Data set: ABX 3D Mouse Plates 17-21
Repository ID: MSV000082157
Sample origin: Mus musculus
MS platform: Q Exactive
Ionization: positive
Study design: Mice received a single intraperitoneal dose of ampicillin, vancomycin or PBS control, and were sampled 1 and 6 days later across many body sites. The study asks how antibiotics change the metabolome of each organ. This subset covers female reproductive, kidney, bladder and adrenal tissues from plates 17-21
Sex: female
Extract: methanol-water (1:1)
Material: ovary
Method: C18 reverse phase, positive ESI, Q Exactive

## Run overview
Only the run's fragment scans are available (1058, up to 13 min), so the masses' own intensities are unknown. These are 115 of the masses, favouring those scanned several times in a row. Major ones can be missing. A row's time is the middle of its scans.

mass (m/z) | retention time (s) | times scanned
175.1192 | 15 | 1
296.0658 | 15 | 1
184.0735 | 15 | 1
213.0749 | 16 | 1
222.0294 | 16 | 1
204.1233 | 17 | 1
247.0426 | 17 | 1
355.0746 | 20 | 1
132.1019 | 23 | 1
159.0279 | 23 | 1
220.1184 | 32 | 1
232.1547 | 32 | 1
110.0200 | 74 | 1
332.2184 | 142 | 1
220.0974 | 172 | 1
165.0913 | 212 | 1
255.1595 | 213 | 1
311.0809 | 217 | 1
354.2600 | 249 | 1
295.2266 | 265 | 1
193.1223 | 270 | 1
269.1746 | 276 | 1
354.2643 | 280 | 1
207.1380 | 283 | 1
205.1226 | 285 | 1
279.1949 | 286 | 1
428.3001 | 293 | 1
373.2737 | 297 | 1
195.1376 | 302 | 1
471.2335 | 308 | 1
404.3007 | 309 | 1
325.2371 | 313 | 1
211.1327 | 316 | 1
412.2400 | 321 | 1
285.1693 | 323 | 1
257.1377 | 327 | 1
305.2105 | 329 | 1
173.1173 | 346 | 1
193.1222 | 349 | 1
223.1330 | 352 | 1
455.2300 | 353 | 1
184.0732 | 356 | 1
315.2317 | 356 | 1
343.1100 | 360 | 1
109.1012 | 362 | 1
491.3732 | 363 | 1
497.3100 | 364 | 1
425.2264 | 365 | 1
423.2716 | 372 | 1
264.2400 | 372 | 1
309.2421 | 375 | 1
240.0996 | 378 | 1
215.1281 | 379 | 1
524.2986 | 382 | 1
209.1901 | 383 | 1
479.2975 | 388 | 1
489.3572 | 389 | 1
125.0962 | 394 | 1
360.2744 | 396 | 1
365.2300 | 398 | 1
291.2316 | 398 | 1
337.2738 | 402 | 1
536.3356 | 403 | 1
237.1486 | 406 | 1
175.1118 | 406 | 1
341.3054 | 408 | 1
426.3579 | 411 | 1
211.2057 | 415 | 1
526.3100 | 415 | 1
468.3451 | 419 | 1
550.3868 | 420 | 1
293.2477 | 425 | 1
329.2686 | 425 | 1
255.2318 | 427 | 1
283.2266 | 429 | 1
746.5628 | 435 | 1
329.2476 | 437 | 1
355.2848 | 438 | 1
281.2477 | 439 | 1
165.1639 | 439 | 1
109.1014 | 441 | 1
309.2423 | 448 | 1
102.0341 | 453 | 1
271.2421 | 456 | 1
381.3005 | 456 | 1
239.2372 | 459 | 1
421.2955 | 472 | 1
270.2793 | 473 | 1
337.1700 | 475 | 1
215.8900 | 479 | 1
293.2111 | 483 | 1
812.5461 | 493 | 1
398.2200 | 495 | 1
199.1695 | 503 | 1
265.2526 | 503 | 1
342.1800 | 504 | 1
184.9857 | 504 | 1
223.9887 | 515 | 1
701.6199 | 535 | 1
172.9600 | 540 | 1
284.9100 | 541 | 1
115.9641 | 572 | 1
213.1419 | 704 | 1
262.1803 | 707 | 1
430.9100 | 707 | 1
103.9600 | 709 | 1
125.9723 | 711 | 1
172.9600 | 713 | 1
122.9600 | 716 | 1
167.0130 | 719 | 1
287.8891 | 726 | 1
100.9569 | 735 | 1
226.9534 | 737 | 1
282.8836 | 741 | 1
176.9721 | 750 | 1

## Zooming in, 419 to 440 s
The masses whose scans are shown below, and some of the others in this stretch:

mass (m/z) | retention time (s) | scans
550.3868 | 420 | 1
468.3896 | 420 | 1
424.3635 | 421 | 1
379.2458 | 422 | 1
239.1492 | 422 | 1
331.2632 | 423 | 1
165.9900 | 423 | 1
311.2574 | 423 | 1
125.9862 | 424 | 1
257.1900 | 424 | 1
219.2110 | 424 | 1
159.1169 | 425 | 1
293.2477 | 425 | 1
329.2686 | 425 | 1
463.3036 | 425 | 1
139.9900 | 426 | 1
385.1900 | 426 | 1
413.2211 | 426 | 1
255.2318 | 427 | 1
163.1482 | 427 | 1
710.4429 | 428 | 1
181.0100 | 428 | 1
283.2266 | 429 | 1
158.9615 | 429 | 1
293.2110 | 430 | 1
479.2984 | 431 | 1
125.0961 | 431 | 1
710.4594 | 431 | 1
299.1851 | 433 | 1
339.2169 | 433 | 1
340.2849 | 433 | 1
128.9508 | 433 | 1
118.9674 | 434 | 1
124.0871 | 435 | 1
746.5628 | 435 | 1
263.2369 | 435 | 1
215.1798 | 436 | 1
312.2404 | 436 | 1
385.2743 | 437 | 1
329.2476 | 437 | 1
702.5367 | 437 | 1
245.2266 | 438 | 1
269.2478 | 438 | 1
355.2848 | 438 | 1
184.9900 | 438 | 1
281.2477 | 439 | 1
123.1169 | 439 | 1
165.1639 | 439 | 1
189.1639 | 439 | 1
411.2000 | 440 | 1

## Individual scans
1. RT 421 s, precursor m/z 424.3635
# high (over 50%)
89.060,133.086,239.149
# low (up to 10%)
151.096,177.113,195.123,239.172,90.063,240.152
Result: [M+NH4]+ of C22H46O6; probably Laureth-5, CCCCCCCCCCCCOCCOCCOCCOCCOCCO or a near isomer. Class: Organooxygen compounds.
Ranked candidates for C22H46O6 [M+NH4]+:
- Laureth-5, CCCCCCCCCCCCOCCOCCOCCOCCOCCO (49%)
- CCCCCCCCCCC(C)OCCOCCOCCOCCOCCO (17%)
- CCCCCCCCCC(CC)OCCOCCOCCOCCOCCO (9%)
- CCCCCCCC(CCCC)OCCOCCOCCOCCOCCO (4%)
- none of these (21%)
Peaks:
- 239.149 C10H23O6+ (loss of C12H27N)
- 151.096 C6H15O4+

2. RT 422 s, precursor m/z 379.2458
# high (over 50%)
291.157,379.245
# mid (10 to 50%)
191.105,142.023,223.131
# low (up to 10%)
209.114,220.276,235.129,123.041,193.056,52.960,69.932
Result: Composition C20H36NaO5+; not identified further. A better scan would help confirm this.
Ranked candidates for C20H36O5 [M+Na]+:
- PGF1alpha (LMFA03010137), CCCCCC(O)C=CC1C(O)CC(O)C1CCCCCCC(=O)O (10%)
- none of these (90%)
Peaks:
- 379.245 C20H36NaO5+ (precursor)
- 291.157 C15H24NaO4+ (loss of C5H12O)
- 223.131 C11H20NaO3+ (loss of C9H16O2)
- 209.114 C10H18NaO3+ (loss of C10H18O2)
- 191.105 C10H16NaO2+ (loss of C10H20O3)
- 123.041 C5H8NaO2+

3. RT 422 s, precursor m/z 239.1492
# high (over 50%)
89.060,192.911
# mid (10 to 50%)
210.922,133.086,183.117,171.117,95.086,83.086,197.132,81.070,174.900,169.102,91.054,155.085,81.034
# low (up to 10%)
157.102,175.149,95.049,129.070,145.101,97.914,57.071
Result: Composition C10H23O6+; not identified further. A better scan would help confirm this.

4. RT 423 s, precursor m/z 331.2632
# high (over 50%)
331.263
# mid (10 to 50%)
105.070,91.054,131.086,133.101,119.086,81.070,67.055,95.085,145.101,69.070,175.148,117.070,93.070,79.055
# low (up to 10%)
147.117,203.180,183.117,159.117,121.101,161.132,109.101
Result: C22H35O2+; most likely C22H34O2 as [M+H]+. No structure assigned. Class: Fatty Acyls.
Peaks:
- 331.263 C22H35O2+ (precursor)
- 203.180 C15H23+ (loss of C7H12O2)
- 175.148 C13H19+ (loss of C9H16O2)
- 161.132 C12H17+ (loss of C10H18O2)
- 159.117 C12H15+ (loss of C10H20O2)
- 147.117 C11H15+ (loss of C11H20O2)
- 145.101 C11H13+ (loss of C11H22O2)
- 133.101 C10H13+ (loss of C12H22O2)
- 131.086 C10H11+
- 121.101 C9H13+
- 119.086 C9H11+
- 117.070 C9H9+
- 109.101 C8H13+
- 105.070 C8H9+
- 95.085 C7H11+
- 93.070 C7H9+
- 91.054 C7H7+
- 81.070 C6H9+
- 79.055 C6H7+
- 69.070 C5H9+
- 67.055 C5H7+

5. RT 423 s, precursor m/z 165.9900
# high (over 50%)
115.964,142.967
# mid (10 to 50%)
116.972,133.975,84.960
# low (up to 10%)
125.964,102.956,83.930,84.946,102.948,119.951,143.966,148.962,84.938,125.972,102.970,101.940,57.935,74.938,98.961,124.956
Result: Likely inorganic or metal-containing ion.

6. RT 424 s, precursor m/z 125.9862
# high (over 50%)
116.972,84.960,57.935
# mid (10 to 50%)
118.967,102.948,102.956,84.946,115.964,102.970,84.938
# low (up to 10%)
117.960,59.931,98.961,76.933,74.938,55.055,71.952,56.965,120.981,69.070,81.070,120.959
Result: Likely inorganic or metal-containing ion.

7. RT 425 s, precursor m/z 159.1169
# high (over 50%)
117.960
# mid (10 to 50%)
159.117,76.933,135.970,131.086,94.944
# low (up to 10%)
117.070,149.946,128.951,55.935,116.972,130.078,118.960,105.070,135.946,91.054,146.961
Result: Best ion formula, uncertain: C12H15+. This spectrum alone may not be enough to confirm it. Much of the strong signal is not assigned to this ion.

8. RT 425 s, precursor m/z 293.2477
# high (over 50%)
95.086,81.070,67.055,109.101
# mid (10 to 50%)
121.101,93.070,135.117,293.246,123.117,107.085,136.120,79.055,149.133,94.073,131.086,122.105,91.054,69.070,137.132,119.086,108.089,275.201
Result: A weak lead: FA 18:3 methyl ester, C19H32O2, [M+H]+.
Peaks:
- 293.246 C19H33O2+ (precursor)
- 149.133 C11H17+ (loss of C8H16O2)
- 137.132 C10H17+ (loss of C9H16O2)
- 135.117 C10H15+ (loss of C9H18O2)
- 131.086 C10H11+
- 123.117 C9H15+ (loss of C10H18O2)
- 121.101 C9H13+ (loss of C10H20O2)
- 119.086 C9H11+ (loss of C10H22O2)
- 109.101 C8H13+ (loss of C11H20O2)
- 107.085 C8H11+ (loss of C11H22O2)
- 95.086 C7H11+ (loss of C12H22O2)
- 93.070 C7H9+
- 91.054 C7H7+
- 81.070 C6H9+
- 79.055 C6H7+
- 69.070 C5H9+
- 67.055 C5H7+

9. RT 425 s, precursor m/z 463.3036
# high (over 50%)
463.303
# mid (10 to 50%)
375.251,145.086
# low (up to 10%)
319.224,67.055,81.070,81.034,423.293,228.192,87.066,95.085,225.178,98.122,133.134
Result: Best ion formula, uncertain: C25H44NaO6+.
Peaks:
- 463.303 C25H44NaO6+ (precursor)
- 375.251 C21H36NaO4+ (loss of C4H8O2)
- 319.224 C18H32NaO3+ (loss of C7H12O3)
- 145.086 C7H13O3+
- 95.085 C7H11+
- 81.070 C6H9+
- 81.034 C5H5O+
- 67.055 C5H7+

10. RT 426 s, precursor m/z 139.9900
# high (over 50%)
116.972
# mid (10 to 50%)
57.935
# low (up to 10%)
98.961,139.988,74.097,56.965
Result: Likely inorganic or metal-containing ion.

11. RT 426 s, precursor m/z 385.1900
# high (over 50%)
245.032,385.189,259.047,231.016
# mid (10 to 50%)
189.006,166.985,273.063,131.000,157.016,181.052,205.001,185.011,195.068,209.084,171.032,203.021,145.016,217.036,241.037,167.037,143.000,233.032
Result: Likely metal adduct ion.

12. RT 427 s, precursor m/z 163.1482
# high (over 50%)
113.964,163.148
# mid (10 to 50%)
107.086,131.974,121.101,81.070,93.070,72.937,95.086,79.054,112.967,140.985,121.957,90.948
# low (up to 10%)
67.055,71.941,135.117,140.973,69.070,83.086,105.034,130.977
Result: Best ion formula, uncertain: C12H19+.

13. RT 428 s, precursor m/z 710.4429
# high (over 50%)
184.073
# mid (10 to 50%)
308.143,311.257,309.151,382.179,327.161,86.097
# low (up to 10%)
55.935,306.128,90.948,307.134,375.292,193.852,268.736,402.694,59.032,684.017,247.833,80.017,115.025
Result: Low-mass fragments fit 86.097 C5H12N+. Tentative formulas, best first: C45H60NO6+ 0.14. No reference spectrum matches.

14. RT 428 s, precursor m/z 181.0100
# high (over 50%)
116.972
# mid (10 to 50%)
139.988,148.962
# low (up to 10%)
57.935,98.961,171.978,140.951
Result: Likely inorganic or metal-containing ion.

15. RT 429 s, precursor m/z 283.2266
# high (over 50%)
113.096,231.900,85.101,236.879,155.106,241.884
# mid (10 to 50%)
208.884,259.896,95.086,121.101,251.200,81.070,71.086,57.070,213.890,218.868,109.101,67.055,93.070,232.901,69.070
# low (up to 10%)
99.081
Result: Best ion formula, uncertain: C17H31O3+. This ion alone may not settle the call.
Peaks:
- 251.200 C16H27O2+ (loss of CH4O)
- 155.106 C9H15O2+ (loss of C8H16O)
- 121.101 C9H13+ (loss of C8H18O3)
- 113.096 C7H13O+ (loss of C10H18O2)
- 109.101 C8H13+ (loss of C9H18O3)
- 99.081 C6H11O+ (loss of C11H20O2)
- 95.086 C7H11+ (loss of C10H20O3)
- 93.070 C7H9+ (loss of C10H22O3)
- 85.101 C6H13+ (loss of C11H18O3)
- 81.070 C6H9+
- 71.086 C5H11+
- 69.070 C5H9+
- 67.055 C5H7+
- 57.070 C4H9+

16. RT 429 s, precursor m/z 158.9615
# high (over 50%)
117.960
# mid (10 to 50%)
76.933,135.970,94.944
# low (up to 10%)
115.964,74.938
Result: Likely salt cluster ion.

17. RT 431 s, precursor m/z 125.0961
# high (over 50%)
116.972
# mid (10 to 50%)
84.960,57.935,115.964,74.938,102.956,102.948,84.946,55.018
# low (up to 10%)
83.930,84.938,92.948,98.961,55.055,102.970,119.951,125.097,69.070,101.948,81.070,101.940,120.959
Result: Composition C8H13O+; not identified further. Much of the strong signal is not assigned to this ion.

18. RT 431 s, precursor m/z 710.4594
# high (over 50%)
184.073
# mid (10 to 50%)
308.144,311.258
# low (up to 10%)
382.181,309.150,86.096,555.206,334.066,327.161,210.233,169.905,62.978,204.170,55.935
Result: Tentative formulas, best first: C35H69NO11P+ 0.51. Top candidate: [M+H]+ of C35H68NO11P. Assuming C35H69NO11P+: assigned product ions: 311.258 C19H35O3+, 308.144 C23H18N+, 184.073 C5H15NO4P+, 86.096 C5H12N+. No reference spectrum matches.

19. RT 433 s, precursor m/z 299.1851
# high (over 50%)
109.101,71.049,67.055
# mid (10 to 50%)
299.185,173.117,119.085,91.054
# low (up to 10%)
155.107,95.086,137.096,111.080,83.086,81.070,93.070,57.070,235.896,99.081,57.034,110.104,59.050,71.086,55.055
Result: Best ion formula, uncertain: C16H27O5+. This spectrum alone may not be enough to confirm it.
Peaks:
- 299.185 C16H27O5+ (precursor)
- 173.117 C9H17O3+ (loss of C7H10O2)
- 155.107 C9H15O2+ (loss of C7H12O3)
- 137.096 C9H13O+ (loss of C7H14O4)
- 119.085 C9H11+ (loss of C7H16O5)
- 111.080 C7H11O+ (loss of C9H16O4)
- 109.101 C8H13+ (loss of C8H14O5)
- 99.081 C6H11O+
- 95.086 C7H11+
- 93.070 C7H9+
- 91.054 C7H7+
- 83.086 C6H11+
- 81.070 C6H9+
- 71.049 C4H7O+
- 67.055 C5H7+
- 57.070 C4H9+
- 57.034 C3H5O+

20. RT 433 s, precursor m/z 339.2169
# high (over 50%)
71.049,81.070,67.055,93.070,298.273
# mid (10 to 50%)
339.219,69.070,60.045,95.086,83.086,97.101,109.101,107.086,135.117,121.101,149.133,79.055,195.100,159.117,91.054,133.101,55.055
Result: Best ion formula, uncertain: C19H31O5+.
Peaks:
- 339.219 C19H31O5+ (precursor)
- 159.117 C12H15+ (loss of C7H16O5)
- 149.133 C11H17+ (loss of C8H14O5)
- 135.117 C10H15+
- 133.101 C10H13+
- 121.101 C9H13+
- 109.101 C8H13+
- 107.086 C8H11+
- 97.101 C7H13+
- 95.086 C7H11+
- 93.070 C7H9+
- 91.054 C7H7+
- 83.086 C6H11+
- 81.070 C6H9+
- 79.055 C6H7+
- 71.049 C4H7O+
- 69.070 C5H9+
- 67.055 C5H7+
- 55.055 C4H7+

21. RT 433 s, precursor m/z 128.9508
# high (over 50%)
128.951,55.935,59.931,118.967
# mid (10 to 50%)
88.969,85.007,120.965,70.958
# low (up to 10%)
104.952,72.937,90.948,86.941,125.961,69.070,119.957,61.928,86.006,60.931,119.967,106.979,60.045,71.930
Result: Likely inorganic or metal-containing ion.

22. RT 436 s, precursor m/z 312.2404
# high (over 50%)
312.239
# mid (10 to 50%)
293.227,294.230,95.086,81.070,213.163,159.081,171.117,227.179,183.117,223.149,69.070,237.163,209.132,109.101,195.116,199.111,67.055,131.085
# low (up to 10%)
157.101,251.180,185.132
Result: Composition C22H31O+; not identified further. What was isolated is the M+1 isotope of that ion.

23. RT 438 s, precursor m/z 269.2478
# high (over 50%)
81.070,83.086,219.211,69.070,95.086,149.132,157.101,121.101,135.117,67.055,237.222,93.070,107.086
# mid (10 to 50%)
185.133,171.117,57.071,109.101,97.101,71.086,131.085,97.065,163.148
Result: Composition C17H33O2+; not identified further. Class: Fatty Acyls.
Ranked candidates for C17H34O3 [M+H-H2O]+:
- methyl 7-hydroxyhexadecanoate, CCCCCCCCCC(O)CCCCCC(=O)OC (7%)
- methyl 10-hydroxyhexadecanoate, CCCCCCC(O)CCCCCCCCC(=O)OC (7%)
- methyl 8-hydroxyhexadecanoate, CCCCCCCCC(O)CCCCCCC(=O)OC (6%)
- methyl 6-hydroxyhexadecanoate, CCCCCCCCCCC(O)CCCCC(=O)OC (5%)
- methyl 9-hydroxyhexadecanoate, CCCCCCCC(O)CCCCCCCC(=O)OC (3%)
- none of these (72%)
Peaks:
- 237.222 C16H29O+ (loss of CH4O)
- 219.211 C16H27+
- 135.117 C10H15+
- 121.101 C9H13+
- 109.101 C8H13+ (loss of C9H20O2)
- 107.086 C8H11+
- 97.101 C7H13+ (loss of C10H20O2)
- 97.065 C6H9O+ (loss of C11H24O)
- 95.086 C7H11+ (loss of C10H22O2)
- 93.070 C7H9+
- 83.086 C6H11+ (loss of C11H22O2)
- 81.070 C6H9+ (loss of C11H24O2)
- 71.086 C5H11+ (loss of C12H22O2)
- 69.070 C5H9+
- 67.055 C5H7+
- 57.071 C4H9+

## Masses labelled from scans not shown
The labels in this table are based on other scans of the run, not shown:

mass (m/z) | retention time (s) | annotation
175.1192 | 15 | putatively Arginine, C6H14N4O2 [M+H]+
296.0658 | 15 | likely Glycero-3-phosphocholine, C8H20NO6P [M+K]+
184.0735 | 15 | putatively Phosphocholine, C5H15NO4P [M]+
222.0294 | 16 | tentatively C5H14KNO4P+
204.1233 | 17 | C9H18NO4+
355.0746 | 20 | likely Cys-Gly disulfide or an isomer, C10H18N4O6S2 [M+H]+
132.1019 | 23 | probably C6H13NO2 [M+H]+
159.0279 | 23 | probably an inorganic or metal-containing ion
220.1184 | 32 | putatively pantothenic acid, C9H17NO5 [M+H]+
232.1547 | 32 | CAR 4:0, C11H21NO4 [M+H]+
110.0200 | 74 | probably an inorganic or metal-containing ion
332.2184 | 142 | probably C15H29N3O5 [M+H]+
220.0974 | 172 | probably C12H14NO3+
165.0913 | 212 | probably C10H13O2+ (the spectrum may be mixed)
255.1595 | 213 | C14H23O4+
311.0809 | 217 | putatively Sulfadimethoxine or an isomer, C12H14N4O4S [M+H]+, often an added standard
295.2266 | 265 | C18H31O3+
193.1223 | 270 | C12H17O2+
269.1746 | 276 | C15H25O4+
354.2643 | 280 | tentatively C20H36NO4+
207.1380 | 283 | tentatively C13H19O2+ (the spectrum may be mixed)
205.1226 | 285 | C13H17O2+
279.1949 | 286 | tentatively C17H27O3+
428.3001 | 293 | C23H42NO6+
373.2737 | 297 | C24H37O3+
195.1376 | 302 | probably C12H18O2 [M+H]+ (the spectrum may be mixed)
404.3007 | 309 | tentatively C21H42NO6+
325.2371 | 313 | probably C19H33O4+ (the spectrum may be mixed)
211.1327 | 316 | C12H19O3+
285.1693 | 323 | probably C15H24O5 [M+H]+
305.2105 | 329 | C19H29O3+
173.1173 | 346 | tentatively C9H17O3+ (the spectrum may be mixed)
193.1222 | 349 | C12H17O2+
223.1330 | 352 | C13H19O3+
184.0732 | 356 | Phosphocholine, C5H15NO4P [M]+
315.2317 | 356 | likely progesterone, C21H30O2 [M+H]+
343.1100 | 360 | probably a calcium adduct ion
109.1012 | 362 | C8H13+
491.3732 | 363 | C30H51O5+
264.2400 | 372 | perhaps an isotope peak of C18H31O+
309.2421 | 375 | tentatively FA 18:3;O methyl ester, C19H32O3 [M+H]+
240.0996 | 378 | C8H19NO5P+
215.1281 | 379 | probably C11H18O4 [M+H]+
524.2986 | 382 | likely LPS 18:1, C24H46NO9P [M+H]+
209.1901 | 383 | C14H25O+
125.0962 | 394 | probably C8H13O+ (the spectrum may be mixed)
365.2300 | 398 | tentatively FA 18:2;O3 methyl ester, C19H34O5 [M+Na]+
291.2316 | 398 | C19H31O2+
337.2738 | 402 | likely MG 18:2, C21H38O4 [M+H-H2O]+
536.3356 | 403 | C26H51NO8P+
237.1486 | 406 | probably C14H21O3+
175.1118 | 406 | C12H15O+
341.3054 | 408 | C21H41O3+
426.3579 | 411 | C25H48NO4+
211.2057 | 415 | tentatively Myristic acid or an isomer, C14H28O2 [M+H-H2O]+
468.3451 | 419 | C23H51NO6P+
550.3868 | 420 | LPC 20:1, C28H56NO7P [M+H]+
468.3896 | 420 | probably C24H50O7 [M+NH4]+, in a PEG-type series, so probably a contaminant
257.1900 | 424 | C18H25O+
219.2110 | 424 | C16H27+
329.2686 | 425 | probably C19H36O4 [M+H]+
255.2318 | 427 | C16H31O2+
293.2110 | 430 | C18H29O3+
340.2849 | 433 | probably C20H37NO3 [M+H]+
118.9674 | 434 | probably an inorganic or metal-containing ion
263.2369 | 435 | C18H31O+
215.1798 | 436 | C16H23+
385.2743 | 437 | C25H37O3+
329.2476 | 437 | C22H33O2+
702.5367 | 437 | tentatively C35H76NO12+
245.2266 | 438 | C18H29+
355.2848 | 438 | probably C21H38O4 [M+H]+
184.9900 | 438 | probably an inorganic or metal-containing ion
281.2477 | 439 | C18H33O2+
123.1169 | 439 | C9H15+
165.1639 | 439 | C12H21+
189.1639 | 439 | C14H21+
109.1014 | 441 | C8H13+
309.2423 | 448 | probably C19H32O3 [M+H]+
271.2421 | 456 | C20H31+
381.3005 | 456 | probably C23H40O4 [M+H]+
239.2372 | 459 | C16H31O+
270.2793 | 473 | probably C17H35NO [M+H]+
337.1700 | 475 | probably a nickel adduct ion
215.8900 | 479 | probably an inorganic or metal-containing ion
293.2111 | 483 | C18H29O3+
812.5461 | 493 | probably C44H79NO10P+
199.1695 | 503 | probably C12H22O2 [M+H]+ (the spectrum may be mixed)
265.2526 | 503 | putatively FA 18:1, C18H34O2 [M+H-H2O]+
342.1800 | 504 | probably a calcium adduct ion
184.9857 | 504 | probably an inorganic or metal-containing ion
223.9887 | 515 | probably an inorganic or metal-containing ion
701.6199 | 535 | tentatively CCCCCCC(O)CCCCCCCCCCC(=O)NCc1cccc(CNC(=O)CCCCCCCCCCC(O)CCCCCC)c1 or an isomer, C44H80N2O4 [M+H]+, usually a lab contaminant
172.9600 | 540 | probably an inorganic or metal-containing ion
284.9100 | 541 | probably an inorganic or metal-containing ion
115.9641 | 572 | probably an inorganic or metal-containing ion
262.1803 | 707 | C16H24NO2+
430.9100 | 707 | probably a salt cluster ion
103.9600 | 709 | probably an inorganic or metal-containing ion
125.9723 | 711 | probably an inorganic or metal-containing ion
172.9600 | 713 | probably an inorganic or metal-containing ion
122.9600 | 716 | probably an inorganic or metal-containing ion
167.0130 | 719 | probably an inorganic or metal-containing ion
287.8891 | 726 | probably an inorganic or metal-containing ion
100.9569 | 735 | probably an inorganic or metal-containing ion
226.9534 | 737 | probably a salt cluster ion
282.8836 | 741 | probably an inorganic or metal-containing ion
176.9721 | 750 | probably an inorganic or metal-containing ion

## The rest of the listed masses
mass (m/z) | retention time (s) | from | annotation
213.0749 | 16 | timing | probably [M+K]+ of the molecule that gives 175.1192 (putatively Arginine)
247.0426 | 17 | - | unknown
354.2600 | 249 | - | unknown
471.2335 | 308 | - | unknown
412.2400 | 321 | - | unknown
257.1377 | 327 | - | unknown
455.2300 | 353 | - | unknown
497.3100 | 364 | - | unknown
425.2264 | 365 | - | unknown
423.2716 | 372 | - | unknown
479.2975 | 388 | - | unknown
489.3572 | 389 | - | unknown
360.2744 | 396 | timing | probably [M+NH4]+ of the molecule that gives 365.2300 (tentatively FA 18:2;O3 methyl ester)
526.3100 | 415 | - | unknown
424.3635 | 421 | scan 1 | likely Laureth-5 or an isomer, C22H46O6 [M+NH4]+, usually a lab contaminant
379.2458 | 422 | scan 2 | probably C20H36NaO5+
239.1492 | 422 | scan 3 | probably C10H23O6+
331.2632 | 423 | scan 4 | probably C22H34O2 [M+H]+
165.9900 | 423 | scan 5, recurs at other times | probably an inorganic or metal-containing ion (perhaps background, or a peak's tail)
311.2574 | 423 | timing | probably [M+H-H2O]+ of the molecule that gives 329.2686 (C19H36O4)
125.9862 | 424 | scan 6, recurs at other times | probably an inorganic or metal-containing ion (perhaps background, or a peak's tail)
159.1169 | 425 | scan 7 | tentatively C12H15+ (the spectrum may be mixed)
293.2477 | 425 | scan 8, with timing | tentatively FA 18:3 methyl ester, C19H32O2 [M+H]+, though it may just be [M+H-2H2O]+ of the molecule that gives 329.2686 (C19H36O4)
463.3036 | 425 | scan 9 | tentatively C25H44NaO6+
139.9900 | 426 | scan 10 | probably an inorganic or metal-containing ion
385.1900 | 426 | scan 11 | probably a metal adduct ion
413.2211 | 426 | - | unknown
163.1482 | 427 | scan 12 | tentatively C12H19+
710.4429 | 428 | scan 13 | unknown
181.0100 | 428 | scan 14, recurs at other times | probably an inorganic or metal-containing ion (perhaps background, or a peak's tail)
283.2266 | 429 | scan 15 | tentatively C17H31O3+
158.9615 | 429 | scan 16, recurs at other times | probably a salt cluster ion (perhaps background, or a peak's tail)
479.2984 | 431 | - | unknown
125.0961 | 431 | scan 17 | probably C8H13O+ (the spectrum may be mixed)
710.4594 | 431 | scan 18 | unknown
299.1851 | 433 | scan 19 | tentatively C16H27O5+
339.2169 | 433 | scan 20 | tentatively C19H31O5+
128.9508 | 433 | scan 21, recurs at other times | probably an inorganic or metal-containing ion (perhaps background, or a peak's tail)
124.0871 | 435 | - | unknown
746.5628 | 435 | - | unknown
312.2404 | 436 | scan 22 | perhaps an isotope peak of C22H31O+
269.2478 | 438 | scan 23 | C17H33O2+
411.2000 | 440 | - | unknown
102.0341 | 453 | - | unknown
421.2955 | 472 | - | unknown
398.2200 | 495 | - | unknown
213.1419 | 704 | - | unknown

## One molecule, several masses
- At 15 s, 2 masses probably come from one molecule, putatively Arginine (C6H14N4O2): 175.1192 [M+H]+ and 213.0749 [M+K]+.
- At 398 s, 2 masses probably come from one molecule, tentatively FA 18:2;O3 methyl ester (C19H34O5): 365.2300 [M+Na]+ and 360.2744 [M+NH4]+.
- At 425 s, 2 masses probably come from one molecule, C19H36O4: 329.2686 [M+H]+ and 311.2574 [M+H-H2O]+.